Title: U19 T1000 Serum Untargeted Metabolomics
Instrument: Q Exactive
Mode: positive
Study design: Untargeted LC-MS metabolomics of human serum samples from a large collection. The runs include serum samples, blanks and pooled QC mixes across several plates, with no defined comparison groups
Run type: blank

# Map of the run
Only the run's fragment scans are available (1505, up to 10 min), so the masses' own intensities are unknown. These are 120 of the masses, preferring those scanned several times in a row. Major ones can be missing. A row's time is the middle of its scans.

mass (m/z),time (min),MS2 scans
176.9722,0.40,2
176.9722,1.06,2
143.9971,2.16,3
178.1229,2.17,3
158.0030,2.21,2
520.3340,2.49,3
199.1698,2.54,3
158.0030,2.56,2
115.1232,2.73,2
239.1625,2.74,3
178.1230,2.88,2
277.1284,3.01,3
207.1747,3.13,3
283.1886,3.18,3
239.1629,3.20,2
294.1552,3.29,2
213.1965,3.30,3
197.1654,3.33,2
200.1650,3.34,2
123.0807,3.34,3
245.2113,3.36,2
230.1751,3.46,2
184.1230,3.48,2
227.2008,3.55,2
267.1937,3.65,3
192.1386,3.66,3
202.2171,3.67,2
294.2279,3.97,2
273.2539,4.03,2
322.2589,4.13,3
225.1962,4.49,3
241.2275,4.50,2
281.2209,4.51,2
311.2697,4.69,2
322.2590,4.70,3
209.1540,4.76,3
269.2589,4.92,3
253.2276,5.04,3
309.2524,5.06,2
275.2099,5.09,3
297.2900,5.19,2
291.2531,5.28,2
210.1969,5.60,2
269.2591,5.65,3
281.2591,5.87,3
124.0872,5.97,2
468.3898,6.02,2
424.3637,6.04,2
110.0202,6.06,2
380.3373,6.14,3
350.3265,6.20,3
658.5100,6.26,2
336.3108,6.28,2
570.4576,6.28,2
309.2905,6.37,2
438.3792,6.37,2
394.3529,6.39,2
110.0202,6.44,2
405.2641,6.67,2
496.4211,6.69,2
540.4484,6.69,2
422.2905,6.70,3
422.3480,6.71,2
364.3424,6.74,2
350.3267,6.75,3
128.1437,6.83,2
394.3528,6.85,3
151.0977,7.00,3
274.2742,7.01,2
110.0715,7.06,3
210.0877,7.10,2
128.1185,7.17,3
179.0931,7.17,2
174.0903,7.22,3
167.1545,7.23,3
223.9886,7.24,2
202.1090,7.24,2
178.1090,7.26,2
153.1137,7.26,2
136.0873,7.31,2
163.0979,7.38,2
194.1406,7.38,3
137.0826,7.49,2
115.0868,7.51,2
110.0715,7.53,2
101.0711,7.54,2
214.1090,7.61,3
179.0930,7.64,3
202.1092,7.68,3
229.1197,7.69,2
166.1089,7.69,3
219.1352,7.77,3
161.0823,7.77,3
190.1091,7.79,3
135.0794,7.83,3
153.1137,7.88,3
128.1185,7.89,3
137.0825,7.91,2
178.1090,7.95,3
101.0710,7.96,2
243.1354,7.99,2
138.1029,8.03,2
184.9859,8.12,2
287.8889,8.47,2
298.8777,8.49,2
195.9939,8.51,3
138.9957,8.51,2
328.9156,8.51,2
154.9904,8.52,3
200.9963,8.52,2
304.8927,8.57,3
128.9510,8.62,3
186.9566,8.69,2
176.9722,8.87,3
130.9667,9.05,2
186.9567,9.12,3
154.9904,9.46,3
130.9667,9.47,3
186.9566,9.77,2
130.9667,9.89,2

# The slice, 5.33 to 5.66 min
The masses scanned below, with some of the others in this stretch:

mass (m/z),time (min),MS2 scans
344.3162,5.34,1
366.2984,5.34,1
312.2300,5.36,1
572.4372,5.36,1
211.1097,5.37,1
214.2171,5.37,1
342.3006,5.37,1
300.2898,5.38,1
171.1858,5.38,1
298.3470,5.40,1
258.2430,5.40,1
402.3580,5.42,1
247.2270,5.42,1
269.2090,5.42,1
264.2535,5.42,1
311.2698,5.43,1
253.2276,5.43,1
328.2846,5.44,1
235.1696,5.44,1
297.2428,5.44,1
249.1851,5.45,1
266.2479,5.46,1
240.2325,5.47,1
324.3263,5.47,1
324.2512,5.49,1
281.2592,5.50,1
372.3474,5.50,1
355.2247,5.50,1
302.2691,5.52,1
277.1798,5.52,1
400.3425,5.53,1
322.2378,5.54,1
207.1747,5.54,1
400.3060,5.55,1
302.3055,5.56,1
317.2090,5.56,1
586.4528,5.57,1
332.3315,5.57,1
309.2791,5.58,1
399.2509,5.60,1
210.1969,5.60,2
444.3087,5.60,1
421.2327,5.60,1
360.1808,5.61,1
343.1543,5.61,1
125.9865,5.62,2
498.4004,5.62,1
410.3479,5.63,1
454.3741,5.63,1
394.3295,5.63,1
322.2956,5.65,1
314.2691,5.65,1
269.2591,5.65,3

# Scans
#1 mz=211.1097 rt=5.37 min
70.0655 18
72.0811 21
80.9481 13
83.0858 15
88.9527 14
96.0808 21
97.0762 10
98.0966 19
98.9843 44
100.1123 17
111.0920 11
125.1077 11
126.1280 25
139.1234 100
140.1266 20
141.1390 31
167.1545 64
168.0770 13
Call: Low-mass fragments fit 139.1234 C8H15N2+, 125.1077 C7H13N2+, 111.0920 C6H11N2+, 100.1123 C6H14N+, 98.0966 C6H12N+, 97.0762 C5H9N2+, 96.0808 C6H10N+, 83.0858 C6H11+, 72.0811 C4H10N+, 70.0655 C4H8N+. Commonly read as 70.0655 (proline immonium), though other structures fit.

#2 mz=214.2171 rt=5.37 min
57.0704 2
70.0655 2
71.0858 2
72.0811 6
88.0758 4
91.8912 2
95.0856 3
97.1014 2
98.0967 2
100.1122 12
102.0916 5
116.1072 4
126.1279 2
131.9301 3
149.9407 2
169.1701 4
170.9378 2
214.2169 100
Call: Low-mass fragments fit 169.1701 C10H21N2+, 126.1279 C8H16N+, 116.1072 C6H14NO+, 102.0916 C5H12NO+, 100.1122 C6H14N+, 98.0967 C6H12N+, 97.1014 C7H13+, 88.0758 C4H10NO+, 72.0811 C4H10N+, 71.0858 C5H11+, 70.0655 C4H8N+, 57.0704 C4H9+. Commonly read as 70.0655 (proline immonium), though other structures fit. Ranked ion formulas (unconfirmed): C13H28NO+, score 0.39.

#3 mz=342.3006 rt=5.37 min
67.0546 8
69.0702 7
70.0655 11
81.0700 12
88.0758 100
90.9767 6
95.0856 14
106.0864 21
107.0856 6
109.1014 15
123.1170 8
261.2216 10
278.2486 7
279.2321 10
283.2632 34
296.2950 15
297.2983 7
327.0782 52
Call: Ion formula C20H40NO3+; adduct and structure open.
Peak formulas, by exact mass:
  m/z 296.2950 C19H38NO+ (CH2O2 lost)
  m/z 283.2632 C18H35O2+ (C2H5NO lost)
  m/z 279.2321 C18H31O2+
  m/z 278.2486 C18H32NO+
  m/z 261.2216 C18H29O+
  m/z 123.1170 C9H15+
  m/z 109.1014 C8H13+
  m/z 107.0856 C8H11+
  m/z 95.0856 C7H11+
  m/z 81.0700 C6H9+
  m/z 69.0702 C5H9+
  m/z 67.0546 C5H7+

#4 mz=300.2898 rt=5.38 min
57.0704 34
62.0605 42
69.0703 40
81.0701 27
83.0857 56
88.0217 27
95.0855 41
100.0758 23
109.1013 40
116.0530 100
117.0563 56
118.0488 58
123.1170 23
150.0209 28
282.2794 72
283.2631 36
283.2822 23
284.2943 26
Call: Level 3: NAE 16:0 | C18H37NO2 | [M+H]+.
Peak formulas, by exact mass:
  m/z 283.2631 C18H35O2+ (NH3 lost)
  m/z 282.2794 C18H36NO+ (H2O lost)
  m/z 123.1170 C9H15+
  m/z 109.1013 C8H13+
  m/z 100.0758 C5H10NO+
  m/z 95.0855 C7H11+
  m/z 83.0857 C6H11+
  m/z 81.0701 C6H9+
  m/z 69.0703 C5H9+
  m/z 62.0605 C2H8NO+
  m/z 57.0704 C4H9+

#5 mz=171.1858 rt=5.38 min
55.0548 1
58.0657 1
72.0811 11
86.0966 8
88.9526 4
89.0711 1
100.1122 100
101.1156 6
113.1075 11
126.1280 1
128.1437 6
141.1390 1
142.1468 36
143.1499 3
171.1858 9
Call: C10H23N2+; most likely C10H22N2 as [M+H]+. No structure assigned.
Peak formulas, by exact mass:
  m/z 171.1858 precursor
  m/z 128.1437 C8H18N+ (C2H5N lost)
  m/z 113.1075 C6H13N2+ (C4H10 lost)
  m/z 100.1122 C6H14N+ (C4H9N lost)
  m/z 86.0966 C5H12N+ (C5H11N lost)
  m/z 72.0811 C4H10N+ (C6H13N lost)
Structure candidates for C10H22N2 [M+H]+, most likely first:
  N,N,N',N'-tetraethylethene-1,2-diamine, CCN(C=CN(CC)CC)CC 17%
  none of these 83%

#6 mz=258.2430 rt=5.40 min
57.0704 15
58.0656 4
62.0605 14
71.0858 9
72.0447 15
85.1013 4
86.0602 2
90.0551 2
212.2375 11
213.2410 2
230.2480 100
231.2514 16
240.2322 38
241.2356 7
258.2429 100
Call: Ion formula C15H32NO2+; adduct and structure open. Likely class: Carboxylic acids and derivatives.
Peak formulas, by exact mass:
  m/z 258.2429 precursor
  m/z 240.2322 C15H30NO+ (H2O lost)
  m/z 230.2480 C14H32NO+ (CO lost)
  m/z 212.2375 C14H30N+ (CH2O2 lost)
  m/z 72.0447 C3H6NO+ (C12H26O lost)
  m/z 71.0858 C5H11+ (C10H21NO2 lost)
  m/z 62.0605 C2H8NO+ (C13H24O lost)
  m/z 58.0656 C3H8N+
  m/z 57.0704 C4H9+

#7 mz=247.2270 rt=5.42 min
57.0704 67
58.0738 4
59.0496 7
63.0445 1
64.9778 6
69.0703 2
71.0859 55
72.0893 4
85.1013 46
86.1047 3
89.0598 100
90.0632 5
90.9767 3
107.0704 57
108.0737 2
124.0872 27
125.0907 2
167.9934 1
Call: Tentatively 2-(2-decoxyethoxy)ethanol, CCCCCCCCCCOCCOCCO or a related isomer (C14H30O3, [M+H]+). Likely class: Organooxygen compounds.
Peak formulas, by exact mass:
  m/z 107.0704 C4H11O3+ (C10H20 lost)
  m/z 85.1013 C6H13+ (C8H18O3 lost)
  m/z 71.0859 C5H11+ (C9H20O3 lost)
  m/z 59.0496 C3H7O+ (C11H24O2 lost)
  m/z 57.0704 C4H9+ (C10H22O3 lost)

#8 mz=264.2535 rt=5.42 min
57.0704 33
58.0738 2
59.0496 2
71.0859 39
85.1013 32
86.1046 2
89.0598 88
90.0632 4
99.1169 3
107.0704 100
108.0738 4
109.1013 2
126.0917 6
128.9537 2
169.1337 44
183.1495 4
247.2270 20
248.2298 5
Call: Comes out with scan 7, and together they fit one molecule, C14H30O3, as [M+H]+ there and [M+NH4]+ here. So this ion is probably C14H34NO3+.
Peak formulas, by exact mass:
  m/z 247.2270 C14H31O3+ (NH3 lost)
  m/z 107.0704 C4H11O3+ (C10H23N lost)
  m/z 85.1013 C6H13+
  m/z 71.0859 C5H11+
  m/z 57.0704 C4H9+
Structure candidates for C14H30O3 [M+NH4]+, most likely first:
  2-(2-decoxyethoxy)ethanol, CCCCCCCCCCOCCOCCO 24%
  2-[2-(8-methylnonoxy)ethoxy]ethanol, CC(C)CCCCCCCOCCOCCO 8%
  2-[2-(7-methylnonoxy)ethoxy]ethanol, CCC(C)CCCCCCOCCOCCO 4%
  none of these 64%

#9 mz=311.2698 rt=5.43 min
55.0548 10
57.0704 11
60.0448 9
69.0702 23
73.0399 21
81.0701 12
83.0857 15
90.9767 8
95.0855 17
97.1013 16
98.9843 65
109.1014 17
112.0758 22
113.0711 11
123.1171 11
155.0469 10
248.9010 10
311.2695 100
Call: Low-mass fragments fit 123.1171 C9H15+, 113.0711 C5H9N2O+, 112.0758 C6H10NO+, 109.1014 C8H13+, 97.1013 C7H13+, 95.0855 C7H11+, 83.0857 C6H11+, 81.0701 C6H9+, 73.0399 C2H5N2O+, 69.0702 C5H9+, 60.0448 C2H6NO+, 57.0704 C4H9+, 55.0548 C4H7+.

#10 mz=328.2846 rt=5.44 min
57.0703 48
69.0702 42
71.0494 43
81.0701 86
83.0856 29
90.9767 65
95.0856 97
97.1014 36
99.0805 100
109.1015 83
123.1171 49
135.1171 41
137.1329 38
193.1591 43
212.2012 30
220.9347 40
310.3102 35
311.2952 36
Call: Ion formula C19H38NO3+; adduct and structure open.
Peak formulas, by exact mass:
  m/z 212.2012 C13H26NO+ (C6H12O2 lost)
  m/z 137.1329 C10H17+ (C9H21NO3 lost)
  m/z 135.1171 C10H15+
  m/z 123.1171 C9H15+
  m/z 109.1015 C8H13+
  m/z 99.0805 C6H11O+
  m/z 97.1014 C7H13+
  m/z 95.0856 C7H11+
  m/z 83.0856 C6H11+
  m/z 81.0701 C6H9+
  m/z 71.0494 C4H7O+
  m/z 69.0702 C5H9+
  m/z 57.0703 C4H9+

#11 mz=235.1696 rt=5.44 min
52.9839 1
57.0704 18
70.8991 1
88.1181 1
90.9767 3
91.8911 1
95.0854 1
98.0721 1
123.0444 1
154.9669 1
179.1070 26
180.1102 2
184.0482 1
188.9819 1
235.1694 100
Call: [M+H]+ of C15H22O2, probably 3,5-Ditert-butyl-4-hydroxybenzaldehyde, CC(C)(C)c1cc(C=O)cc(C(C)(C)C)c1O.
Peak formulas, by exact mass:
  m/z 235.1694 precursor
  m/z 179.1070 C11H15O2+ (*c1cc(C=O)cc(C(C)(C)C)c1O)
  m/z 123.0444 C7H7O2+ (C8H16 lost)
  m/z 95.0854 C7H11+ (C8H12O2 lost)
  m/z 57.0704 C4H9+ (*C(C)(C)C)
Structure candidates for C15H22O2 [M+H]+, most likely first:
  3,5-Ditert-butyl-4-hydroxybenzaldehyde, CC(C)(C)c1cc(C=O)cc(C(C)(C)C)c1O 87%
  3,5-Di-tert-butylsalicylaldehyde, CC(C)(C)c1cc(C=O)c(O)c(C(C)(C)C)c1 6%
  none of these 7%

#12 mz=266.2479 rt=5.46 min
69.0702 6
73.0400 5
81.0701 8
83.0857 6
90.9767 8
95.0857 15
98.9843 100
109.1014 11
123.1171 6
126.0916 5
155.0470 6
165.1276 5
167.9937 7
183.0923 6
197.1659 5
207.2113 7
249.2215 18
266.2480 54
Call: Neutral losses: NH3 to 249.2215. Low-mass fragments fit 123.1171 C9H15+, 109.1014 C8H13+, 95.0857 C7H11+, 83.0857 C6H11+, 81.0701 C6H9+, 69.0702 C5H9+.

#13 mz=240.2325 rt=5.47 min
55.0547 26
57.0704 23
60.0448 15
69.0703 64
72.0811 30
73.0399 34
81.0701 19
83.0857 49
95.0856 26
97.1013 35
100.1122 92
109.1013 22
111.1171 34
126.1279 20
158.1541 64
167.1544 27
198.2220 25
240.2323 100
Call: C15H30NO+; most likely C15H29NO as [M+H]+. No structure assigned.
Peak formulas, by exact mass:
  m/z 240.2323 precursor
  m/z 198.2220 C13H28N+ (C2H2O lost)
  m/z 158.1541 C9H20NO+ (C6H10 lost)
  m/z 126.1279 C8H16N+ (C7H14O lost)
  m/z 111.1171 C8H15+ (C7H15NO lost)
  m/z 109.1013 C8H13+ (C7H17NO lost)
  m/z 100.1122 C6H14N+ (C9H16O lost)
  m/z 97.1013 C7H13+ (C8H17NO lost)
  m/z 95.0856 C7H11+ (C8H19NO lost)
  m/z 83.0857 C6H11+ (C9H19NO lost)
  m/z 81.0701 C6H9+ (C9H21NO lost)
  m/z 72.0811 C4H10N+ (C11H20O lost)
  m/z 69.0703 C5H9+ (C10H21NO lost)
  m/z 60.0448 C2H6NO+ (C13H24 lost)
  m/z 57.0704 C4H9+ (C11H21NO lost)
  m/z 55.0547 C4H7+ (C11H23NO lost)

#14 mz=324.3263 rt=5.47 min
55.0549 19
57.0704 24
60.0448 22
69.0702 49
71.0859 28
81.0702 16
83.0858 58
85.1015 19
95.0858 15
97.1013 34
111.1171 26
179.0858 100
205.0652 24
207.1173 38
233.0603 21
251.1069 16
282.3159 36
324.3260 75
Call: Neutral losses: C2H2O to 282.3159. Low-mass fragments fit 111.1171 C8H15+, 97.1013 C7H13+, 95.0858 C7H11+, 85.1015 C6H13+, 83.0858 C6H11+, 81.0702 C6H9+, 71.0859 C5H11+, 69.0702 C5H9+, 60.0448 C2H6NO+, 57.0704 C4H9+.

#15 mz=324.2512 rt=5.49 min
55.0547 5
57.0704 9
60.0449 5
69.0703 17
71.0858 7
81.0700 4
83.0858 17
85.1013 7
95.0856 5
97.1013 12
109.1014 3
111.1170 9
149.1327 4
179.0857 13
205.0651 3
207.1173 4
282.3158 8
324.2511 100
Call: Ion formula probably C17H35NNaO3+. Another ion of the same compound would help confirm this.
Peak formulas, by exact mass:
  m/z 324.2511 precursor
  m/z 149.1327 C11H17+
  m/z 111.1170 C8H15+
  m/z 109.1014 C8H13+
  m/z 97.1013 C7H13+
  m/z 95.0856 C7H11+
  m/z 85.1013 C6H13+
  m/z 83.0858 C6H11+
  m/z 81.0700 C6H9+
  m/z 71.0858 C5H11+
  m/z 69.0703 C5H9+
  m/z 60.0449 C2H6NO+
  m/z 57.0704 C4H9+
  m/z 55.0547 C4H7+

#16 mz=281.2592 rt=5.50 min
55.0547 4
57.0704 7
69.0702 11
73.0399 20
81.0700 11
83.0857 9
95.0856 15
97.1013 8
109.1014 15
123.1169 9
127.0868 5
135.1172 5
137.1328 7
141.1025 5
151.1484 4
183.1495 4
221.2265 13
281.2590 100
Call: Ion formula C17H33N2O+; adduct and structure open. Another ion of the same compound would help confirm this.
Peak formulas, by exact mass:
  m/z 281.2590 precursor
  m/z 221.2265 C16H29+ (CH4N2O lost)
  m/z 183.1495 C10H19N2O+ (C7H14 lost)
  m/z 151.1484 C11H19+ (C6H14N2O lost)
  m/z 141.1025 C7H13N2O+ (C10H20 lost)
  m/z 137.1328 C10H17+ (C7H16N2O lost)
  m/z 135.1172 C10H15+ (C7H18N2O lost)
  m/z 127.0868 C6H11N2O+ (C11H22 lost)
  m/z 123.1169 C9H15+ (C8H18N2O lost)
  m/z 109.1014 C8H13+ (C9H20N2O lost)
  m/z 97.1013 C7H13+ (C10H20N2O lost)
  m/z 95.0856 C7H11+ (C10H22N2O lost)
  m/z 83.0857 C6H11+ (C11H22N2O lost)
  m/z 81.0700 C6H9+
  m/z 73.0399 C2H5N2O+
  m/z 69.0702 C5H9+
  m/z 57.0704 C4H9+
  m/z 55.0547 C4H7+

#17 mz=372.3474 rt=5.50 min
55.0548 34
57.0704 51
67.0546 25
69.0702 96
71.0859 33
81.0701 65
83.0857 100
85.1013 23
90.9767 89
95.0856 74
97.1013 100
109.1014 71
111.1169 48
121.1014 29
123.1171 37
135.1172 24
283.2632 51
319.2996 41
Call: C22H46NO3+; most likely C22H42O3 as [M+NH4]+. No structure assigned.
Peak formulas, by exact mass:
  m/z 319.2996 C22H39O+ (2 H2O + NH3 lost)
  m/z 283.2632 C18H35O2+ (C4H11NO lost)
  m/z 135.1172 C10H15+
  m/z 123.1171 C9H15+
  m/z 121.1014 C9H13+
  m/z 111.1169 C8H15+
  m/z 109.1014 C8H13+
  m/z 97.1013 C7H13+
  m/z 95.0856 C7H11+
  m/z 85.1013 C6H13+
  m/z 83.0857 C6H11+
  m/z 81.0701 C6H9+
  m/z 71.0859 C5H11+
  m/z 69.0702 C5H9+
  m/z 67.0546 C5H7+
  m/z 57.0704 C4H9+
  m/z 55.0548 C4H7+
Structure candidates for C22H42O3 [M+NH4]+, most likely first:
  6-heptadecyl-4-hydroxyoxan-2-one, CCCCCCCCCCCCCCCCCC1CC(O)CC(=O)O1 10%
  none of these 90%

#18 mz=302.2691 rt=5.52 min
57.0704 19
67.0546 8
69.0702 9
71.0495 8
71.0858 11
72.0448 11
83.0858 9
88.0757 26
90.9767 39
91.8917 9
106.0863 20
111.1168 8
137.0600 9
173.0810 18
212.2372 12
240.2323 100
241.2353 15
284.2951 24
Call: Ion formula probably C17H36NO3+.
Peak formulas, by exact mass:
  m/z 240.2323 C15H30NO+ (C2H6O2 lost)
  m/z 212.2372 C14H30N+ (C3H6O3 lost)
  m/z 111.1168 C8H15+ (C9H21NO3 lost)
  m/z 106.0863 C4H12NO2+ (C13H24O lost)
  m/z 88.0757 C4H10NO+
  m/z 83.0858 C6H11+
  m/z 72.0448 C3H6NO+
  m/z 71.0858 C5H11+
  m/z 71.0495 C4H7O+
  m/z 69.0702 C5H9+
  m/z 67.0546 C5H7+
  m/z 57.0704 C4H9+
Structure candidates for C17H35NO3 [M+H]+, most likely first:
  N-[3-(2-hydroxyethoxy)propyl]dodecanamide, CCCCCCCCCCCC(=O)NCCCOCCO 14%
  none of these 86%

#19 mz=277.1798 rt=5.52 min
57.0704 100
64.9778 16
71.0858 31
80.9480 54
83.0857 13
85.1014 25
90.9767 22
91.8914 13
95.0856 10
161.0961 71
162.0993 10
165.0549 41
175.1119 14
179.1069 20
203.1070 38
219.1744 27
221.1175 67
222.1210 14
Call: C17H25O3+; most likely C17H24O3 as [M+H]+. No structure assigned.
Peak formulas, by exact mass:
  m/z 221.1175 C13H17O3+ (C4H8 lost)
  m/z 219.1744 C15H23O+ (C2H2O2 lost)
  m/z 203.1070 C13H15O2+ (C4H10O lost)
  m/z 179.1069 C11H15O2+ (C6H10O lost)
  m/z 175.1119 C12H15O+ (C5H10O2 lost)
  m/z 165.0549 C9H9O3+ (C8H16 lost)
  m/z 161.0961 C11H13O+ (C6H12O2 lost)
  m/z 95.0856 C7H11+ (C10H14O3 lost)
  m/z 85.1014 C6H13+ (C11H12O3 lost)
  m/z 83.0857 C6H11+ (C11H14O3 lost)
  m/z 71.0858 C5H11+
  m/z 57.0704 C4H9+

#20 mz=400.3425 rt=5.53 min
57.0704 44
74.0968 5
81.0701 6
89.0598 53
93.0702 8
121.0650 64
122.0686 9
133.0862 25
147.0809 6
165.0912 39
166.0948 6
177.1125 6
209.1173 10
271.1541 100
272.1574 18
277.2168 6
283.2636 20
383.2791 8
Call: Ion formula C23H46NO4+; adduct and structure open. This scan alone may not settle the call.
Peak formulas, by exact mass:
  m/z 283.2636 C18H35O2+ (C5H11NO2 lost)
  m/z 209.1173 C12H17O3+
  m/z 165.0912 C10H13O2+
  m/z 147.0809 C10H11O+
  m/z 121.0650 C8H9O+
  m/z 93.0702 C7H9+
  m/z 81.0701 C6H9+
  m/z 74.0968 C4H12N+
  m/z 57.0704 C4H9+

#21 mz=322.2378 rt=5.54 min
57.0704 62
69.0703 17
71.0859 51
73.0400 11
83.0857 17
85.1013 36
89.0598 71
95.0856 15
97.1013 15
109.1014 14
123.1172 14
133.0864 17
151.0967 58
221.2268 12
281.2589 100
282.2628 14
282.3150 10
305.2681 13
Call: C19H32NO3+; most likely C19H28O3 as [M+NH4]+. No structure assigned.
Peak formulas, by exact mass:
  m/z 221.2268 C16H29+ (C3H3NO3 lost)
  m/z 123.1172 C9H15+ (C10H17NO3 lost)
  m/z 109.1014 C8H13+
  m/z 97.1013 C7H13+
  m/z 95.0856 C7H11+
  m/z 85.1013 C6H13+
  m/z 83.0857 C6H11+
  m/z 71.0859 C5H11+
  m/z 69.0703 C5H9+
  m/z 57.0704 C4H9+

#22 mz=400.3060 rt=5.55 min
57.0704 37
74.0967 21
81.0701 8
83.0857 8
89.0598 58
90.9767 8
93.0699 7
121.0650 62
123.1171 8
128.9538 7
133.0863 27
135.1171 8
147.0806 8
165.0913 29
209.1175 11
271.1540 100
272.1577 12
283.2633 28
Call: Ion formula C22H42NO5+; adduct and structure open. Likely class: Benzene and substituted derivatives.
Peak formulas, by exact mass:
  m/z 283.2633 C18H35O2+ (C4H7NO3 lost)
  m/z 271.1540 C14H23O5+ (C8H19N lost)
  m/z 209.1175 C12H17O3+
  m/z 165.0913 C10H13O2+
  m/z 147.0806 C10H11O+
  m/z 135.1171 C10H15+
  m/z 123.1171 C9H15+
  m/z 121.0650 C8H9O+
  m/z 93.0699 C7H9+
  m/z 83.0857 C6H11+
  m/z 81.0701 C6H9+
  m/z 57.0704 C4H9+

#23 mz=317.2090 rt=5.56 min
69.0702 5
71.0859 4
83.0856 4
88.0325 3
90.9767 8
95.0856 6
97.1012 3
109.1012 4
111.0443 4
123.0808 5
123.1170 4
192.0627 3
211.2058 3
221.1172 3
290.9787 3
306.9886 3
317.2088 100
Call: C18H30NaO3+; most likely C18H30O3 as [M+Na]+. No structure assigned. Another ion of the same compound would help confirm this.
Peak formulas, by exact mass:
  m/z 317.2088 precursor
  m/z 211.2058 C14H27O+ (C4H3NaO2 lost)
  m/z 123.1170 C9H15+ (C9H15NaO3 lost)
  m/z 123.0808 C8H11O+ (C10H19NaO2 lost)
  m/z 111.0443 C6H7O2+
  m/z 109.1012 C8H13+
  m/z 97.1012 C7H13+
  m/z 95.0856 C7H11+
  m/z 83.0856 C6H11+
  m/z 71.0859 C5H11+
  m/z 69.0702 C5H9+

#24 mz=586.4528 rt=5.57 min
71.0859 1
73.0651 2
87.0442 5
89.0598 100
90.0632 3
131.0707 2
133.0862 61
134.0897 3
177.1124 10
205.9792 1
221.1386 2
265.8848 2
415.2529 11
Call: C29H64NO10+; most likely C29H60O10 as [M+NH4]+. No structure assigned. Likely class: Organooxygen compounds.
Peak formulas, by exact mass:
  m/z 177.1124 C8H17O4+
  m/z 133.0862 C6H13O3+
  m/z 89.0598 C4H9O2+
  m/z 87.0442 C4H7O2+
Structure candidates for C29H60O10 [M+NH4]+, most likely first:
  CCCCCCCCCCCOCCOCCOCCOCCOCCOCCOCCOCCOCCO 17%
  CCCCCCCCCC(C)OCCOCCOCCOCCOCCOCCOCCOCCOCCO (in silico) 5%
  none of these 78%

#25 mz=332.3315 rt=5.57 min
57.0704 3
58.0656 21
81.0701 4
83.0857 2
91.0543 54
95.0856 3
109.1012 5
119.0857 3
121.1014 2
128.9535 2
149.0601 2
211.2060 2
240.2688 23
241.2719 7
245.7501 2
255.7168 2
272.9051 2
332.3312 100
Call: Benzyl-dimethyl-tetradecylammonium, CCCCCCCCCCCCCC[N+](C)(C)Cc1ccccc1 or a close isomer (C23H42N, [M]+). Likely class: Benzene and substituted derivatives.
Peak formulas, by exact mass:
  m/z 332.3312 precursor
  m/z 240.2688 C16H34N+ (C7H8 lost)
  m/z 121.1014 C9H13+
  m/z 119.0857 C9H11+
  m/z 109.1012 C8H13+
  m/z 95.0856 C7H11+
  m/z 91.0543 C7H7+
  m/z 83.0857 C6H11+
  m/z 81.0701 C6H9+
  m/z 58.0656 C3H8N+
  m/z 57.0704 C4H9+

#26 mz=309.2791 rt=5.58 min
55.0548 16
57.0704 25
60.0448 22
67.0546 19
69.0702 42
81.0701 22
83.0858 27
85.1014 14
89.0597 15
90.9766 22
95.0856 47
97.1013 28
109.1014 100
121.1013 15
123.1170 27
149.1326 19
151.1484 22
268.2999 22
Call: Ion formula C20H37O2+; adduct and structure open. Likely class: Fatty Acyls.
Peak formulas, by exact mass:
  m/z 151.1484 C11H19+ (C9H18O2 lost)
  m/z 149.1326 C11H17+ (C9H20O2 lost)
  m/z 123.1170 C9H15+ (C11H22O2 lost)
  m/z 121.1013 C9H13+ (C11H24O2 lost)
  m/z 109.1014 C8H13+
  m/z 97.1013 C7H13+
  m/z 95.0856 C7H11+
  m/z 85.1014 C6H13+
  m/z 83.0858 C6H11+
  m/z 81.0701 C6H9+
  m/z 69.0702 C5H9+
  m/z 67.0546 C5H7+
  m/z 57.0704 C4H9+
  m/z 55.0548 C4H7+

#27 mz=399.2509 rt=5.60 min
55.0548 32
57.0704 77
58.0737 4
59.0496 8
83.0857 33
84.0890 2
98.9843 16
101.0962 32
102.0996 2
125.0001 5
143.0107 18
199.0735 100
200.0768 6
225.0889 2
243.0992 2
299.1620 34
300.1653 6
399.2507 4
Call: [M+H]+ of C18H39O7P: Tri(butoxyethyl)phosphate, CCCCOCCOP(=O)(OCCOCCCC)OCCOCCCC. Likely class: Organic phosphoric acids and derivatives.
Peak formulas, by exact mass:
  m/z 399.2507 precursor
  m/z 299.1620 C12H28O6P+ (*OP(=O)(OCCOCCCC)OCCOCCCC)
  m/z 199.0735 C6H16O5P+
  m/z 143.0107 C2H8O5P+
  m/z 125.0001 C2H6O4P+
  m/z 101.0962 C6H13O+ (*CCOCCCC)
  m/z 98.9843 H4O4P+
  m/z 83.0857 C6H11+
  m/z 59.0496 C3H7O+
  m/z 57.0704 C4H9+ (*CCCC)
  m/z 55.0548 C4H7+
Structure candidates for C18H39O7P [M+H]+, most likely first:
  Tri(butoxyethyl)phosphate, CCCCOCCOP(=O)(OCCOCCCC)OCCOCCCC 97%
  none of these 3%

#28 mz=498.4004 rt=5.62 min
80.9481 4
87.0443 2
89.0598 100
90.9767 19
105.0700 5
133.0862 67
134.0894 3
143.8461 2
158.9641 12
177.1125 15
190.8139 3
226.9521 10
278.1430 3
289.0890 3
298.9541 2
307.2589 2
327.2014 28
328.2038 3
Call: Tentatively CCCCCCCCCCCOCCOCCOCCOCCOCCOCCOCCO or a related isomer (C25H52O8, [M+NH4]+). Likely class: Organooxygen compounds.
Peak formulas, by exact mass:
  m/z 327.2014 C14H31O8+ (C11H25N lost)
  m/z 177.1125 C8H17O4+
  m/z 133.0862 C6H13O3+
  m/z 105.0700 C8H9+
  m/z 89.0598 C4H9O2+

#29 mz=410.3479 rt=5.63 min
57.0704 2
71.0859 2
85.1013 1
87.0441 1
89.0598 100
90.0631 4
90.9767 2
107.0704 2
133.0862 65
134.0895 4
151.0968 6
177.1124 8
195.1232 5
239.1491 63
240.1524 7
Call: C21H48NO6+; most likely C21H44O6 as [M+NH4]+. No structure assigned. Likely class: Organooxygen compounds.
Peak formulas, by exact mass:
  m/z 239.1491 C10H23O6+ (C11H25N lost)
  m/z 195.1232 C8H19O5+
  m/z 151.0968 C6H15O4+
Structure candidates for C21H44O6 [M+NH4]+, most likely first:
  2-[2-[2-[2-(2-undecoxyethoxy)ethoxy]ethoxy]ethoxy]ethanol, CCCCCCCCCCCOCCOCCOCCOCCOCCO 43%
  CCCCCCCCCC(C)OCCOCCOCCOCCOCCO 19%
  CCCCCCCCC(CC)OCCOCCOCCOCCOCCO 6%
  none of these 32%

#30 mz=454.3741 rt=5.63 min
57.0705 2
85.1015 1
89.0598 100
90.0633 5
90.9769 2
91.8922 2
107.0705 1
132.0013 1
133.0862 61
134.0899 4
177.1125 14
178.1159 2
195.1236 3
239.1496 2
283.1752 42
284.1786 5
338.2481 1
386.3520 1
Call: C23H52NO7+; most likely C23H48O7 as [M+NH4]+. No structure assigned. Likely class: Organooxygen compounds.
Peak formulas, by exact mass:
  m/z 283.1752 C12H27O7+ (C11H25N lost)
  m/z 177.1125 C8H17O4+
  m/z 133.0862 C6H13O3+
  m/z 89.0598 C4H9O2+
Structure candidates for C23H48O7 [M+NH4]+, most likely first:
  CCCCCCCCCCCOCCOCCOCCOCCOCCOCCO 13%
  CCCCCCCCCC(C)OCCOCCOCCOCCOCCOCCO (in silico) 11%
  CCCCCCC(CCCC)OCCOCCOCCOCCOCCOCCO 3%
  CCCCCCCCC(CC)OCCOCCOCCOCCOCCOCCO (in silico) 3%
  none of these 70%

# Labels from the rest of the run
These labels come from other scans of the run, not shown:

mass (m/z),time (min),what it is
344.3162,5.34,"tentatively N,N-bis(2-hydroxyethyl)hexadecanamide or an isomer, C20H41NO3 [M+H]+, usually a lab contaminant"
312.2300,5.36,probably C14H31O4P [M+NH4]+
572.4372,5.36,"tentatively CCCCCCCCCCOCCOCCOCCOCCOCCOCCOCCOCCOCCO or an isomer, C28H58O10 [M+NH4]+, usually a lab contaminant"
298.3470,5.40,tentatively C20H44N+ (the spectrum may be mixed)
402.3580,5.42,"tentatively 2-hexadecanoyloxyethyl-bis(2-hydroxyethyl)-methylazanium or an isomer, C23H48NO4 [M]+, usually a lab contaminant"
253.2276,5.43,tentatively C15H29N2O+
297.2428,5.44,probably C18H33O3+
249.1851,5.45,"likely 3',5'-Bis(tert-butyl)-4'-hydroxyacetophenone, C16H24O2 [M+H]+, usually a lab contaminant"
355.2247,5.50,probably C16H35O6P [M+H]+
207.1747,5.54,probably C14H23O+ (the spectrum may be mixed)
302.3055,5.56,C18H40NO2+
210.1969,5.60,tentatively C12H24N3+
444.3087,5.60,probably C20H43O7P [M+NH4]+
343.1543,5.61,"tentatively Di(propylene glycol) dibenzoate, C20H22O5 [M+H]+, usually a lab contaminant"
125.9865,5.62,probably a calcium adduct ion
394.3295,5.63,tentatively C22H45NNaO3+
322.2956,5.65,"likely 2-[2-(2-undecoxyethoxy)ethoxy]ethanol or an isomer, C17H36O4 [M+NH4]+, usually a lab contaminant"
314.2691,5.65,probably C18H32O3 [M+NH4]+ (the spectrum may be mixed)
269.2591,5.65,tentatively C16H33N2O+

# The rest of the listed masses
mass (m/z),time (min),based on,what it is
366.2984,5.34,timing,"probably [M+Na]+ of the molecule that gives 344.3162 (tentatively N,N-bis(2-hydroxyethyl)hexadecanamide or an isomer), usually a lab contaminant"
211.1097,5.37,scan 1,no label
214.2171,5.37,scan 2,no label
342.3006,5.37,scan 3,C20H40NO3+
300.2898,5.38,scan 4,"NAE 16:0, C18H37NO2 [M+H]+"
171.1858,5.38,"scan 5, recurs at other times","probably C10H22N2 [M+H]+ (perhaps background, or a peak's tail)"
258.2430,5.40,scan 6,C15H32NO2+
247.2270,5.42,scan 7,"tentatively 2-(2-decoxyethoxy)ethanol or an isomer, C14H30O3 [M+H]+, usually a lab contaminant"
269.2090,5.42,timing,"probably [M+Na]+ of the molecule that gives 247.2270 (tentatively 2-(2-decoxyethoxy)ethanol or an isomer), usually a lab contaminant"
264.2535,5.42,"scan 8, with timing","probably [M+NH4]+ of the molecule that gives 247.2270 (tentatively 2-(2-decoxyethoxy)ethanol or an isomer), usually a lab contaminant"
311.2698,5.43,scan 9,no label
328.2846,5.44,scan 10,C19H38NO3+
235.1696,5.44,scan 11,"likely 3,5-Ditert-butyl-4-hydroxybenzaldehyde, C15H22O2 [M+H]+, usually a lab contaminant"
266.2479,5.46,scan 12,no label
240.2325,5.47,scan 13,probably C15H29NO [M+H]+
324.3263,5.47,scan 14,no label
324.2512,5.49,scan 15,tentatively C17H35NNaO3+
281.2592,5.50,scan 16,probably C17H33N2O+
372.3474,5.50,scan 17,probably C22H42O3 [M+NH4]+
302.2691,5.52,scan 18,tentatively C17H36NO3+
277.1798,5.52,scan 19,probably C17H24O3 [M+H]+
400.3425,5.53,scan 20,probably C23H46NO4+
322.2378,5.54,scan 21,probably C19H28O3 [M+NH4]+
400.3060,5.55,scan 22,C22H42NO5+
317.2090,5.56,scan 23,probably C18H30O3 [M+Na]+
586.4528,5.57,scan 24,probably C29H60O10 [M+NH4]+
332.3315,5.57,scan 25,"Benzyl-dimethyl-tetradecylammonium or an isomer, C23H42N [M]+, usually a lab contaminant"
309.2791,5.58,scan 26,C20H37O2+
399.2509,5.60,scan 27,"Tri(butoxyethyl)phosphate, C18H39O7P [M+H]+, usually a lab contaminant"
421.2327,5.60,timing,"probably [M+Na]+ of the molecule that gives 399.2509 (Tri(butoxyethyl)phosphate), usually a lab contaminant"
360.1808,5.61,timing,"probably [M+NH4]+ of the molecule that gives 343.1543 (tentatively Di(propylene glycol) dibenzoate), usually a lab contaminant"
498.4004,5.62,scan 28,"tentatively CCCCCCCCCCCOCCOCCOCCOCCOCCOCCOCCO or an isomer, C25H52O8 [M+NH4]+, usually a lab contaminant"
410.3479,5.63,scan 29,"probably C21H44O6 [M+NH4]+, in a PEG-type series, so probably a contaminant"
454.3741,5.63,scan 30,"probably C23H48O7 [M+NH4]+, in a PEG-type series, so probably a contaminant"

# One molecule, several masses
- At 5.34 min, 2 masses probably come from one molecule, tentatively N,N-bis(2-hydroxyethyl)hexadecanamide or an isomer (C20H41NO3), usually a lab contaminant: 344.3162 [M+H]+ and 366.2984 [M+Na]+.
- At 5.42 min, 3 masses probably come from one molecule, tentatively 2-(2-decoxyethoxy)ethanol or an isomer (C14H30O3), usually a lab contaminant: 247.2270 [M+H]+, 269.2090 [M+Na]+ and 264.2535 [M+NH4]+.
- At 5.60 min, 2 masses probably come from one molecule, Tri(butoxyethyl)phosphate (C18H39O7P), usually a lab contaminant: 399.2509 [M+H]+ and 421.2327 [M+Na]+.
- At 5.61 min, 2 masses probably come from one molecule, tentatively Di(propylene glycol) dibenzoate (C20H22O5), usually a lab contaminant: 343.1543 [M+H]+ and 360.1808 [M+NH4]+.